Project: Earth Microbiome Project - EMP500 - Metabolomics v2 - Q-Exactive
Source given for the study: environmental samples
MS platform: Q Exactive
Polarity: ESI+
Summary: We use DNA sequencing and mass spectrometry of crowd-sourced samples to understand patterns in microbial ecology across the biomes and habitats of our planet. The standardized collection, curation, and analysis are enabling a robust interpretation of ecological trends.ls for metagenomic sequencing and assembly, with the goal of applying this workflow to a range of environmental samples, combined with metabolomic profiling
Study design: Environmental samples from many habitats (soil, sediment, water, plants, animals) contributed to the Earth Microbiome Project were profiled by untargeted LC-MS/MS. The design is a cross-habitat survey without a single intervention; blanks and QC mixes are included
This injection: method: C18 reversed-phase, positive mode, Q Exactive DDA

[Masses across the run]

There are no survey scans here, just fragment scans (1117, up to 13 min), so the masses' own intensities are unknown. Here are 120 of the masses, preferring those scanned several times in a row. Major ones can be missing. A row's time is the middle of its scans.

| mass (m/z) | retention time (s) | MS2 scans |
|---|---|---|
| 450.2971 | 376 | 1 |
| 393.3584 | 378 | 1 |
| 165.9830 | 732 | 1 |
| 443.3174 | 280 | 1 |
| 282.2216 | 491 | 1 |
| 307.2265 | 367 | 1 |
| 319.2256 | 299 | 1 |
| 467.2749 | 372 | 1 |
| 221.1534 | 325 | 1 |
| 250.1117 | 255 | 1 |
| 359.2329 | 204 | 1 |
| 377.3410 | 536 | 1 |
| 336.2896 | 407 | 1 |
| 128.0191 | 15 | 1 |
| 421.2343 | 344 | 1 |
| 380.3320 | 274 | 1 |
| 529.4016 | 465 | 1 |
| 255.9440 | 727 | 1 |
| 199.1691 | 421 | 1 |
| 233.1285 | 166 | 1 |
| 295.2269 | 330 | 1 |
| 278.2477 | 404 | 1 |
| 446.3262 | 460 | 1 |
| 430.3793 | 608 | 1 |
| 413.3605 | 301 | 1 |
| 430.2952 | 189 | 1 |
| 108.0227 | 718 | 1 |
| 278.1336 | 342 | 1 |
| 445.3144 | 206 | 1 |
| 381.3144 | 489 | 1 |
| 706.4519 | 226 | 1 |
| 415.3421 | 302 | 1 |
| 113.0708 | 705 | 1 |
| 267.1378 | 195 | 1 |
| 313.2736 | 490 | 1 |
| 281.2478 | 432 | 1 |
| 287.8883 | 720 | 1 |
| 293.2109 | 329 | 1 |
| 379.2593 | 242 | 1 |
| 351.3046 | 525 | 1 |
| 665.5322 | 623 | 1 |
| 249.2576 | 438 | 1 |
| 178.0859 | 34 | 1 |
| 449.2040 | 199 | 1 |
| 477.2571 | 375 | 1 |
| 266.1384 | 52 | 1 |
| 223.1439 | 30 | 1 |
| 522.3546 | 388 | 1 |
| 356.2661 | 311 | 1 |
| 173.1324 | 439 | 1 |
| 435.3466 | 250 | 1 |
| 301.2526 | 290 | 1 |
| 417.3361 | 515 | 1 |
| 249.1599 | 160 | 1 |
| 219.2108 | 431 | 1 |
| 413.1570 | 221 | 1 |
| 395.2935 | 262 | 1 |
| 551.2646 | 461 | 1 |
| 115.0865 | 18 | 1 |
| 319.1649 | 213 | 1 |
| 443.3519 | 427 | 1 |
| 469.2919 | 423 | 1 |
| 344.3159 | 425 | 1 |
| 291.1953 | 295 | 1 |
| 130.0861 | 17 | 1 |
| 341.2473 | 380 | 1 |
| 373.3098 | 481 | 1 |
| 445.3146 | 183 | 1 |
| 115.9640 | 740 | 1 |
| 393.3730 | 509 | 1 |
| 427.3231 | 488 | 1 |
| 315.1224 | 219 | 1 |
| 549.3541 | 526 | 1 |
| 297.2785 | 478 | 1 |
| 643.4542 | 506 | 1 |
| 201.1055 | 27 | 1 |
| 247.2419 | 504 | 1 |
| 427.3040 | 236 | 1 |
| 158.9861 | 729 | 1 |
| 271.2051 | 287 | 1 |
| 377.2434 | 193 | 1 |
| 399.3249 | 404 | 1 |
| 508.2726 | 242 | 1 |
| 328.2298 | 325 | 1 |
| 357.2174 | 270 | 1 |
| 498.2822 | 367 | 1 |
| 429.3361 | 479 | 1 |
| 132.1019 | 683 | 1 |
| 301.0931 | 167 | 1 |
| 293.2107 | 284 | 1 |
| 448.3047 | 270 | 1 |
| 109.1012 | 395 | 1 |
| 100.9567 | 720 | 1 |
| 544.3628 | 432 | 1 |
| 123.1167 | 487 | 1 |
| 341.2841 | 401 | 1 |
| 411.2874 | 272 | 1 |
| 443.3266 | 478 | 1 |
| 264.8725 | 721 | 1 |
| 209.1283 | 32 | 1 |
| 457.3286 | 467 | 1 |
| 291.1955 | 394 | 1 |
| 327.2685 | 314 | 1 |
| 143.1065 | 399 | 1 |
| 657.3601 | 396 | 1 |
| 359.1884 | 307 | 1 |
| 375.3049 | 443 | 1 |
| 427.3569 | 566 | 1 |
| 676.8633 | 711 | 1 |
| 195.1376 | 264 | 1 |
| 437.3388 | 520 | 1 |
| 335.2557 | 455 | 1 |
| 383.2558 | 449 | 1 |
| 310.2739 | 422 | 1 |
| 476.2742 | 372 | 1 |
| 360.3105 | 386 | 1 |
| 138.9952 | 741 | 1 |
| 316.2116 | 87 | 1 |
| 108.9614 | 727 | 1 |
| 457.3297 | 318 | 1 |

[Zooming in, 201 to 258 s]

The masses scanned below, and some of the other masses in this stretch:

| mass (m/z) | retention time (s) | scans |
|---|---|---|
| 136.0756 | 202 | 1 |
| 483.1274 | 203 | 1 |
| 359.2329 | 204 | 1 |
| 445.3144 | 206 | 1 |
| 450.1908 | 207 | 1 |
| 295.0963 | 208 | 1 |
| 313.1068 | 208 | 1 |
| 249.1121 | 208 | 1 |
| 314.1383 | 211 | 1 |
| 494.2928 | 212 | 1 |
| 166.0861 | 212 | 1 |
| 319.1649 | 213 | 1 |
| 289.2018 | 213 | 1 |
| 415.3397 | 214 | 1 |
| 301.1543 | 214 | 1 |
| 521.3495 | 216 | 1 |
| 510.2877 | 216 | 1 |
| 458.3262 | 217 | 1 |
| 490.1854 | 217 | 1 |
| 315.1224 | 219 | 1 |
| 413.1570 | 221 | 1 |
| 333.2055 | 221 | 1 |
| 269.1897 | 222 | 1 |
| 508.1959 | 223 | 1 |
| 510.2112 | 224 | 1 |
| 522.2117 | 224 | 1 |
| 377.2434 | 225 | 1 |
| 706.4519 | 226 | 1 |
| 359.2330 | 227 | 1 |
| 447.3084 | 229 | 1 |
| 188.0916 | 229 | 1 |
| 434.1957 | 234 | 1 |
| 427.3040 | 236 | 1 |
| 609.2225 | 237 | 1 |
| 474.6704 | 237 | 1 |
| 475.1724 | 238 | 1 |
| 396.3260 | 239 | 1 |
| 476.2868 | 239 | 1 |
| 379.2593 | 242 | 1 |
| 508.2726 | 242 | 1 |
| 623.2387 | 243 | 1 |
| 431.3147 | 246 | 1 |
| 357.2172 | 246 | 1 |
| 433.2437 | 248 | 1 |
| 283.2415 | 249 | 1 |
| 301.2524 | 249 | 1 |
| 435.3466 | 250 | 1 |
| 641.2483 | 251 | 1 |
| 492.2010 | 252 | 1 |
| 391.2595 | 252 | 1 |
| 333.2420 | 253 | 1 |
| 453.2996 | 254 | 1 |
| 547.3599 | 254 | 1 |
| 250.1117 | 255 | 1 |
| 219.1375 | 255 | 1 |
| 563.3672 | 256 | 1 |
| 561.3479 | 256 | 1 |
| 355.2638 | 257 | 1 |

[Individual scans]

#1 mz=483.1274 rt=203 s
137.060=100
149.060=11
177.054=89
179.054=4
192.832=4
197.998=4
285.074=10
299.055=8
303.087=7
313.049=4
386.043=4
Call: Ion C25H23O10+, likely [M+H]+ of C25H22O10; structure open. Estimated probability 0.96.
Peak assignments: m/z 137.060 C8H9O2+; m/z 149.060 C9H9O2+; m/z 177.054 C10H9O3+; m/z 179.054 C6H11O6+; m/z 299.055 C16H11O6+ (loss of C9H12O4); m/z 303.087 C16H15O6+ (loss of C9H8O4)

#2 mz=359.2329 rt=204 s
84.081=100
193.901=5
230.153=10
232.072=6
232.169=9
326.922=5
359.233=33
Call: Composition C21H31N2O3+; not identified further. Estimated probability 0.98.
Peak assignments: m/z 84.081 C5H10N+; m/z 232.169 C15H22NO+ (loss of C6H9NO2); m/z 359.233 precursor

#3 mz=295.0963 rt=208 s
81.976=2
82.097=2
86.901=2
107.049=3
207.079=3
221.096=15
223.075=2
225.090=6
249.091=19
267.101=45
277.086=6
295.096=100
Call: Composition C18H15O4+; not identified further. Estimated probability 1.00.
Peak assignments: m/z 107.049 C7H7O+ (loss of C11H8O3); m/z 221.096 C16H13O+ (loss of C2H2O3); m/z 223.075 C15H11O2+ (loss of C3H4O2); m/z 225.090 C15H13O2+ (loss of C3H2O2); m/z 249.091 C17H13O2+ (loss of CH2O2); m/z 267.101 C17H15O3+ (loss of CO); m/z 277.086 C18H13O3+ (loss of H2O); m/z 295.096 precursor

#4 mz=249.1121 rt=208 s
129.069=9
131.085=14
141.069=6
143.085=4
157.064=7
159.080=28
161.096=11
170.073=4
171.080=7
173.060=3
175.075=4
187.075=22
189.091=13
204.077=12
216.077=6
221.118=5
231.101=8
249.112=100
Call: Composition C14H17O4+; not identified further. Estimated probability 1.00.
Peak assignments: m/z 129.069 C10H9+ (loss of C4H8O4); m/z 131.085 C10H11+ (loss of C4H6O4); m/z 141.069 C11H9+ (loss of C3H8O4); m/z 143.085 C11H11+ (loss of C3H6O4); m/z 157.064 C11H9O+ (loss of C3H8O3); m/z 159.080 C11H11O+ (loss of C3H6O3); m/z 161.096 C11H13O+ (loss of C3H4O3); m/z 170.073 C12H10O+•; m/z 171.080 C12H11O+ (loss of C2H6O3); m/z 173.060 C11H9O2+ (loss of C3H8O2); m/z 175.075 C11H11O2+ (loss of C3H6O2); m/z 187.075 C12H11O2+ (loss of C2H6O2); m/z 189.091 C12H13O2+ (loss of C2H4O2); m/z 204.077 C12H12O3+•; m/z 216.077 C13H12O3+•; m/z 221.118 C13H17O3+ (loss of CO); m/z 231.101 C14H15O3+ (loss of H2O); m/z 249.112 precursor

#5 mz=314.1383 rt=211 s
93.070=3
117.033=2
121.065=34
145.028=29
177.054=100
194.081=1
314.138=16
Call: C18H19NO4, seen as [M+H]+. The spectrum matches feruloyltyramine, COc1cc(C=CC(=O)NCCc2ccc(O)cc2)ccc1O (MSI level 2).
Peak assignments: m/z 93.070 C7H9+; m/z 117.033 C8H5O+ (loss of C10H15NO3); m/z 121.065 C8H9O+ (piece *CCc1ccc(O)cc1); m/z 145.028 C9H5O2+ (loss of C9H15NO2); m/z 177.054 C10H9O3+ feruloyl acylium; m/z 194.081 C10H12NO3+ (piece *NC(=O)C=Cc1ccc(O)c(OC)c1); m/z 314.138 precursor

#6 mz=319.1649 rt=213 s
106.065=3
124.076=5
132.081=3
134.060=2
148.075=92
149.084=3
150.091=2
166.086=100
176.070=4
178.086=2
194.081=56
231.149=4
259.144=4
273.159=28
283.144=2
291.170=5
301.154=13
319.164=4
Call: Ion C17H23N2O4+, likely [M+H]+ of C17H22N2O4; structure open. Estimated probability 0.95.
Peak assignments: m/z 124.076 C7H10NO+ (loss of C10H13NO3); m/z 148.075 C9H10NO+ (loss of C8H13NO3); m/z 166.086 C9H12NO2+ (loss of C8H11NO2); m/z 176.070 C10H10NO2+ (loss of C7H13NO2); m/z 194.081 C10H12NO3+ (loss of C7H11NO); m/z 231.149 C14H19N2O+ (loss of C3H4O3); m/z 259.144 C15H19N2O2+ (loss of C2H4O2); m/z 273.159 C16H21N2O2+ (loss of CH2O2); m/z 291.170 C16H23N2O3+ (loss of CO); m/z 301.154 C17H21N2O3+ (loss of H2O); m/z 319.164 precursor

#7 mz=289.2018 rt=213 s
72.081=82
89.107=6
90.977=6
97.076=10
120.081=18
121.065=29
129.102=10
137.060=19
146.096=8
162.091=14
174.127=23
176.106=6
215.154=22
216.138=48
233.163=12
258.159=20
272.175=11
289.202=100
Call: Formula only (level 4): C16H24N4O, [M+H]+.
Peak assignments: m/z 72.081 C4H10N+; m/z 89.107 C4H13N2+; m/z 97.076 C5H9N2+ (loss of C11H16N2O); m/z 120.081 C8H10N+ (loss of C8H15N3O); m/z 121.065 C8H9O+ (loss of C8H16N4); m/z 129.102 C6H13N2O+ (loss of C10H12N2); m/z 146.096 C10H12N+ (loss of C6H13N3O); m/z 162.091 C10H12NO+ (loss of C6H13N3); m/z 174.127 C12H16N+ (loss of C4H9N3O); m/z 176.106 C11H14NO+ (loss of C5H11N3); m/z 215.154 C14H19N2+ (loss of C2H6N2O); m/z 216.138 C14H18NO+ (loss of C2H7N3); m/z 258.159 C15H20N3O+ (loss of CH5N); m/z 272.175 C16H22N3O+ (loss of NH3); m/z 289.202 precursor

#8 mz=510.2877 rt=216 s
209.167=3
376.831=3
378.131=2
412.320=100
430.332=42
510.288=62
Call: Composition C27H44NO6S+; not identified further. Estimated probability 0.94. Likely class: Steroids and steroid derivatives.
Peak assignments: m/z 412.320 C27H42NO2+ (loss of H2O4S); m/z 430.332 C27H44NO3+ (loss of SO3); m/z 510.288 precursor

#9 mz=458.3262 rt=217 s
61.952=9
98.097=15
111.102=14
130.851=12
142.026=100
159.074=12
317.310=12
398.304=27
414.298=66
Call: Mass differences fit C2H4O2 to 398.304. Low-mass fragments fit 98.097 C6H12N+.

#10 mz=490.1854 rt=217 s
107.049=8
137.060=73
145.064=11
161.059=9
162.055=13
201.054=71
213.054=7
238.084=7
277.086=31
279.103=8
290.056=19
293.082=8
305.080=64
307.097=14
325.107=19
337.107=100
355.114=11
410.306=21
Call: Tentative composition C28H28NO7+. Estimated probability 0.89. Likely class: 2-arylbenzofuran flavonoids.
Peak assignments: m/z 107.049 C7H7O+; m/z 137.060 C8H9O2+; m/z 145.064 C10H9O+; m/z 161.059 C10H9O2+; m/z 162.055 C9H8NO2+; m/z 201.054 C12H9O3+; m/z 213.054 C13H9O3+; m/z 277.086 C18H13O3+; m/z 290.056 C18H10O4+•; m/z 305.080 C19H13O4+ (loss of C9H15NO3); m/z 307.097 C19H15O4+ (loss of C9H13NO3); m/z 325.107 C19H17O5+ (loss of C9H11NO2); m/z 337.107 C20H17O5+ (loss of C8H11NO2)

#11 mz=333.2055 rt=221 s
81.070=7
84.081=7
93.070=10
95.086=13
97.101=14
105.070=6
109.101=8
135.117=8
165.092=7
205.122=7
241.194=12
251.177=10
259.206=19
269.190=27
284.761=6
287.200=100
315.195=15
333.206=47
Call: Ion C20H29O4+, likely [M+H]+ of C20H28O4; structure open. Estimated probability 0.84.
Ranked candidates for C20H28O4 [M+H]+: pinusolidic acid, C=C1CCC2C(C)(C(=O)O)CCCC2(C)C1CCC1=CCOC1=O 0.11; Gibberellin A12, C=C1CC23CC1CCC2C1(C)CCCC(C)(C(=O)O)C1C3C(=O)O 0.07; CC1CCC2C3(C)CCCC2(OC3=O)C1(C)CCC1=CC(=O)OC1 0.03; other 0.79
Peak assignments: m/z 81.070 C6H9+; m/z 93.070 C7H9+; m/z 95.086 C7H11+; m/z 97.101 C7H13+; m/z 105.070 C8H9+; m/z 109.101 C8H13+; m/z 135.117 C10H15+ (loss of C10H14O4); m/z 165.092 C10H13O2+ (loss of C10H16O2); m/z 205.122 C13H17O2+ (loss of C7H12O2); m/z 241.194 C18H25+ (loss of C2H4O4); m/z 259.206 C18H27O+ (loss of C2H2O3); m/z 269.190 C19H25O+ (loss of CH2O2 + H2O); m/z 287.200 C19H27O2+ (loss of CH2O2); m/z 315.195 C20H27O3+ (loss of H2O); m/z 333.206 precursor

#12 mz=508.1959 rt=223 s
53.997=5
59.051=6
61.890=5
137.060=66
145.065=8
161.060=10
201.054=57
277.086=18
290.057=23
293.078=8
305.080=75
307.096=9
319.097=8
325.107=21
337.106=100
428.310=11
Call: Composition C28H30NO8+; not identified further. Estimated probability 1.00. Likely class: 2-arylbenzofuran flavonoids.
Peak assignments: m/z 53.997 C2NO+; m/z 137.060 C8H9O2+; m/z 145.065 C10H9O+; m/z 161.060 C10H9O2+; m/z 201.054 C12H9O3+; m/z 277.086 C18H13O3+; m/z 290.057 C18H10O4+•; m/z 305.080 C19H13O4+; m/z 307.096 C19H15O4+; m/z 319.097 C20H15O4+ (loss of C8H15NO4); m/z 325.107 C19H17O5+ (loss of C9H13NO3); m/z 337.106 C20H17O5+ (loss of C8H13NO3)

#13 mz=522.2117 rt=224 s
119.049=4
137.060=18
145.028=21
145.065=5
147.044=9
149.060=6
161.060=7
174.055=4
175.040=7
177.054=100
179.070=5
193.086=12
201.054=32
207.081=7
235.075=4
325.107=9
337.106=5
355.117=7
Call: Tentative composition C29H32NO8+. Estimated probability 0.54.
Peak assignments: m/z 137.060 C8H9O2+; m/z 145.028 C9H5O2+; m/z 145.065 C10H9O+; m/z 147.044 C9H7O2+; m/z 149.060 C9H9O2+; m/z 161.060 C10H9O2+; m/z 174.055 C10H8NO2+; m/z 175.040 C10H7O3+; m/z 177.054 C10H9O3+; m/z 179.070 C10H11O3+; m/z 193.086 C11H13O3+; m/z 201.054 C12H9O3+; m/z 207.081 C15H11O+; m/z 235.075 C16H11O2+; m/z 325.107 C19H17O5+ (loss of C10H15NO3); m/z 337.106 C20H17O5+ (loss of C9H15NO3); m/z 355.117 C20H19O6+ (loss of C9H13NO2)

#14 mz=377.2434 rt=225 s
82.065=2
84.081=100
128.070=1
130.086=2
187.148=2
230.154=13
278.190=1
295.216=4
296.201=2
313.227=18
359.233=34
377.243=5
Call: Tentative composition C21H33N2O4+. Estimated probability 0.76.
Peak assignments: m/z 84.081 C5H10N+; m/z 230.154 C15H20NO+ (loss of C6H13NO3); m/z 313.227 C20H29N2O+ (loss of CH2O2 + H2O); m/z 359.233 C21H31N2O3+ (loss of H2O); m/z 377.243 precursor

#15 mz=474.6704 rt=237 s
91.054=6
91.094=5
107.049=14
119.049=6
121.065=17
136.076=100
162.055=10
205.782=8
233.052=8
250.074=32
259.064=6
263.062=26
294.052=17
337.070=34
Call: Low-mass fragments fit 136.076 C8H10NO+, 121.065 C8H9O+, 107.049 C7H7O+, 91.054 C7H7+. Possible markers: 136.076 (tyrosine immonium).

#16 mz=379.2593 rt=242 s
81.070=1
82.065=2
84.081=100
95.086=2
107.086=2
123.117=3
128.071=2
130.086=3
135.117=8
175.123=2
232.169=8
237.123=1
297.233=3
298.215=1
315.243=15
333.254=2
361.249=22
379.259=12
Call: Formula C21H34N2O4 ([M+H]+), rings plus double bonds: 6. No structure assigned.
Peak assignments: m/z 84.081 C5H10N+; m/z 135.117 C10H15+; m/z 232.169 C15H22NO+ (loss of C6H13NO3); m/z 315.243 C20H31N2O+ (loss of CH2O2 + H2O); m/z 361.249 C21H33N2O3+ (loss of H2O); m/z 379.259 precursor

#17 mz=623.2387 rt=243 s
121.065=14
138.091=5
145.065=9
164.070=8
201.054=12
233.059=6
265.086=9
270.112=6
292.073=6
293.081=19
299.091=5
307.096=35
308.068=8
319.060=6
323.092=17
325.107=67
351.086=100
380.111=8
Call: Ion C36H35N2O8+, likely [M+H]+ of C36H34N2O8; structure open. Estimated probability 0.94. Likely class: 2-arylbenzofuran flavonoids.
Peak assignments: m/z 121.065 C8H9O+; m/z 138.091 C8H12NO+; m/z 145.065 C10H9O+; m/z 164.070 C9H10NO2+; m/z 201.054 C12H9O3+; m/z 233.059 C16H9O2+; m/z 265.086 C17H13O3+; m/z 270.112 C16H16NO3+; m/z 293.081 C18H13O4+; m/z 299.091 C17H15O5+; m/z 307.096 C19H15O4+; m/z 319.060 C19H11O5+; m/z 323.092 C19H15O5+; m/z 325.107 C19H17O5+; m/z 351.086 C20H15O6+; m/z 380.111 C21H18NO6+

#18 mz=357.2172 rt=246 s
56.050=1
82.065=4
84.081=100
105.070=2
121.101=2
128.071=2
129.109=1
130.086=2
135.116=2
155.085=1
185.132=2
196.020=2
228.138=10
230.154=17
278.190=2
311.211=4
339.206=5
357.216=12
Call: Composition C21H29N2O3+; not identified further. Estimated probability 0.99. Likely class: Carboxylic acids and derivatives.
Peak assignments: m/z 84.081 C5H10N+; m/z 228.138 C15H18NO+ (loss of C6H11NO2); m/z 230.154 C15H20NO+ (loss of C6H9NO2); m/z 339.206 C21H27N2O2+ (loss of H2O); m/z 357.216 precursor

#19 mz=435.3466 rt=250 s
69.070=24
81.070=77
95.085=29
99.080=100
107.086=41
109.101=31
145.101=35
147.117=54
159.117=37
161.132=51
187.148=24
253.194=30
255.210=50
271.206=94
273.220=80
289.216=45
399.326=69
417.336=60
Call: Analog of 24-oxocholesterol (LMST01010133) (CC(C)C(=O)CCC(C)C1CCC2C3CC=C4CC(O)CCC4(C)C3CCC12C); mass difference +34.0055, +H2O2. That gives C27H46O4 ([M+H]+). The formula is firmer than the structure.
Peak assignments: m/z 69.070 C5H9+; m/z 81.070 C6H9+; m/z 95.085 C7H11+; m/z 107.086 C8H11+; m/z 109.101 C8H13+; m/z 145.101 C11H13+; m/z 147.117 C11H15+; m/z 159.117 C12H15+; m/z 161.132 C12H17+; m/z 187.148 C14H19+; m/z 273.220 C19H29O+ (loss of C8H18O3); m/z 289.216 C19H29O2+ (loss of C8H18O2); m/z 399.326 C27H43O2+ (loss of 2 H2O); m/z 417.336 C27H45O3+ (loss of H2O)

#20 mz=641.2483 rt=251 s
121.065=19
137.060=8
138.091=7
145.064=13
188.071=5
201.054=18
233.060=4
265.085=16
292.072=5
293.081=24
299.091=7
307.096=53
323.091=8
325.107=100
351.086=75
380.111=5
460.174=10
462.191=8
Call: Ion C36H37N2O9+, likely [M+H]+ of C36H36N2O9; structure open. Estimated probability 0.99. Likely class: 2-arylbenzofuran flavonoids.
Ranked candidates for C36H36N2O9 [M+H]+: COc1cc(C2Oc3c(OC)cc(C=CC(=O)NCC(O)c4ccc(O)cc4)cc3C2C(=O)NCCc2ccc(O)cc2)ccc1O (in silico) 0.06; COc1cc(C2Oc3c(OC)cc(C=CC(=O)NCCc4ccc(O)cc4)cc3C2C(=O)NCC(O)c2ccc(O)cc2)ccc1O (in silico) 0.06; other 0.88
Peak assignments: m/z 121.065 C8H9O+; m/z 137.060 C8H9O2+; m/z 138.091 C8H12NO+; m/z 145.064 C10H9O+; m/z 188.071 C11H10NO2+; m/z 201.054 C12H9O3+; m/z 233.060 C16H9O2+; m/z 265.085 C17H13O3+; m/z 293.081 C18H13O4+; m/z 299.091 C17H15O5+; m/z 307.096 C19H15O4+; m/z 323.091 C19H15O5+; m/z 325.107 C19H17O5+; m/z 351.086 C20H15O6+; m/z 460.174 C24H28O9+•; m/z 462.191 C27H28NO6+ (loss of C9H9NO3)

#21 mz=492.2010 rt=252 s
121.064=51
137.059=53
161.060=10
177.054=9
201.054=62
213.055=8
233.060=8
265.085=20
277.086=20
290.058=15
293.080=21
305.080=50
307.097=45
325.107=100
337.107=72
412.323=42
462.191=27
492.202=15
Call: Tentatively COc1cc(C2Oc3c(OC)cc(C=CC(=O)NCCc4ccc(O)cc4)cc3C2CO)ccc1O (C28H29NO7, [M+H]+). Estimated probability 0.54. Likely class: 2-arylbenzofuran flavonoids.
Ranked candidates for C28H29NO7 [M+H]+: COc1cc(C2Oc3c(OC)cc(C=CC(=O)NCCc4ccc(O)cc4)cc3C2CO)ccc1O 0.54; other 0.46
Peak assignments: m/z 121.064 C8H9O+; m/z 137.059 C8H9O2+; m/z 161.060 C10H9O2+; m/z 177.054 C10H9O3+; m/z 201.054 C12H9O3+; m/z 213.055 C13H9O3+; m/z 233.060 C16H9O2+; m/z 265.085 C17H13O3+; m/z 277.086 C18H13O3+; m/z 293.080 C18H13O4+ (loss of C10H17NO3); m/z 305.080 C19H13O4+ (loss of C9H17NO3); m/z 307.097 C19H15O4+ (loss of C9H15NO3); m/z 325.107 C19H17O5+ (loss of C9H13NO2); m/z 337.107 C20H17O5+ (loss of C8H13NO2); m/z 462.191 C27H28NO6+ (loss of CH2O); m/z 492.202 precursor

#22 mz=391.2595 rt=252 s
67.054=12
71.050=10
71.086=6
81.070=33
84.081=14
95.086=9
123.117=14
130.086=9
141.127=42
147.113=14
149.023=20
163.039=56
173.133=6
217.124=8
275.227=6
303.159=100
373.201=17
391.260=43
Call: Low-mass fragments fit 173.133 C13H17+, 147.113 C6H15N2O2+, 141.127 C9H17O+, 130.086 C6H12NO2+, 123.117 C9H15+, 95.086 C7H11+, 84.081 C5H10N+, 81.070 C6H9+, 71.086 C5H11+, 71.050 C4H7O+, 67.054 C5H7+. Ranked ion formulas (unconfirmed): C22H35N2O4+ 0.44.

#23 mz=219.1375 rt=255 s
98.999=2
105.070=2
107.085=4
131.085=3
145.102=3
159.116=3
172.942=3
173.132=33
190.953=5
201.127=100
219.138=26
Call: Tentatively Pterosin B, Cc1cc2c(c(C)c1CCO)C(=O)C(C)C2 (C14H18O2, [M+H]+). Estimated probability 0.52. Likely class: Indanes.
Ranked candidates for C14H18O2 [M+H]+: Pterosin B, Cc1cc2c(c(C)c1CCO)C(=O)C(C)C2 0.52; other 0.48
Peak assignments: m/z 173.132 C13H17+ (loss of CH2O2); m/z 201.127 C14H17O+ (loss of H2O); m/z 219.138 precursor

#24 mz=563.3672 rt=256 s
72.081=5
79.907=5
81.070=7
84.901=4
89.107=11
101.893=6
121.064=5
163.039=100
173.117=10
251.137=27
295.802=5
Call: Low-mass fragments fit 173.117 C9H17O3+, 89.107 C4H13N2+, 81.070 C6H9+, 72.081 C4H10N+.

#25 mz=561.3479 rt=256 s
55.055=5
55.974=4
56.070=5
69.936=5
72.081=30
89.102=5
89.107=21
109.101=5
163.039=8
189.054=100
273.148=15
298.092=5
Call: Low-mass fragments fit 109.101 C8H13+, 89.107 C4H13N2+, 72.081 C4H10N+, 55.055 C4H7+.

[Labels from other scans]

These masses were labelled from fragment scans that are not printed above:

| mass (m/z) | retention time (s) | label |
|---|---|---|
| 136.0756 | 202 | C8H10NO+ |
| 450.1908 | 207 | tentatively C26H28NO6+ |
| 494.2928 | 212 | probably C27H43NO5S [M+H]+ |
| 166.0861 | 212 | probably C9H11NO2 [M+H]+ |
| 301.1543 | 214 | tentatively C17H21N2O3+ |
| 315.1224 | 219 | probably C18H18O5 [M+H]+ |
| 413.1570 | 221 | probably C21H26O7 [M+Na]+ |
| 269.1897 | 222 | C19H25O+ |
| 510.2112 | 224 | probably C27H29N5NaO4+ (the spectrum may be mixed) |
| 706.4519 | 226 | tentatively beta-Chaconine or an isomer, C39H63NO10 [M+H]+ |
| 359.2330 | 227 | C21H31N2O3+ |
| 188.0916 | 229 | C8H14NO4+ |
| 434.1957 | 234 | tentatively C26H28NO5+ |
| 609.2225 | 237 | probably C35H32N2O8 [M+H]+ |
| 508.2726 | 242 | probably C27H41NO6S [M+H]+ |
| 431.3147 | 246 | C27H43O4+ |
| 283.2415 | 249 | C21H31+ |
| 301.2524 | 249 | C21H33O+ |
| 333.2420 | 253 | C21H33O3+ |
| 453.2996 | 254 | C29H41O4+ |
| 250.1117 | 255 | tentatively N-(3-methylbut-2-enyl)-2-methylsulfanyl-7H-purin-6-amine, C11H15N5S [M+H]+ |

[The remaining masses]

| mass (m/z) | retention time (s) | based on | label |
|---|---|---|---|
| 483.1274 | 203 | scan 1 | probably C25H22O10 [M+H]+ |
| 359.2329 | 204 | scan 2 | C21H31N2O3+ |
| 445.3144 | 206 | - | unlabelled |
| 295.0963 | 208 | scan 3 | C18H15O4+ |
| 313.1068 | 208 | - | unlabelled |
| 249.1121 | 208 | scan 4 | C14H17O4+ |
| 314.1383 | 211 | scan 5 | putatively feruloyltyramine, C18H19NO4 [M+H]+ |
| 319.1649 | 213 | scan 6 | probably C17H22N2O4 [M+H]+ |
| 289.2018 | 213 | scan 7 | probably C16H24N4O [M+H]+ |
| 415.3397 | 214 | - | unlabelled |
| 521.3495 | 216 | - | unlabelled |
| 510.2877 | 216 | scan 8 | C27H44NO6S+ |
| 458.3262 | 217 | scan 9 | unlabelled |
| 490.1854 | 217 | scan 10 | tentatively C28H28NO7+ |
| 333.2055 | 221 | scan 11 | probably C20H28O4 [M+H]+ |
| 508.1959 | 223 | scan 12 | C28H30NO8+ |
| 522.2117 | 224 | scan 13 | tentatively C29H32NO8+ |
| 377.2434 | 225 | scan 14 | tentatively C21H33N2O4+ |
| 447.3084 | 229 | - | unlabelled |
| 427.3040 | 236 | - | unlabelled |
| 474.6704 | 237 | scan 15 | unlabelled |
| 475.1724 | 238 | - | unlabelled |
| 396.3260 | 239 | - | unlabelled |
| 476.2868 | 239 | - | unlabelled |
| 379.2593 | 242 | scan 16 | probably C21H34N2O4 [M+H]+ |
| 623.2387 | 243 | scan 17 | probably C36H34N2O8 [M+H]+ |
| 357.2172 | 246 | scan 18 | C21H29N2O3+ |
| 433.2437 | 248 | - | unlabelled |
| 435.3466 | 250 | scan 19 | probably C27H46O4 [M+H]+ |
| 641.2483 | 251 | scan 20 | probably C36H36N2O9 [M+H]+ |
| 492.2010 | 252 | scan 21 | tentatively COc1cc(C2Oc3c(OC)cc(C=CC(=O)NCCc4ccc(O)cc4)cc3C2CO)ccc1O, C28H29NO7 [M+H]+ |
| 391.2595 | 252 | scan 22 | unlabelled |
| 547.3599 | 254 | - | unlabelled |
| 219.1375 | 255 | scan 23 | tentatively Pterosin B, C14H18O2 [M+H]+ |
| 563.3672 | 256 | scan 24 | unlabelled |
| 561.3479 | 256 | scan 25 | unlabelled |
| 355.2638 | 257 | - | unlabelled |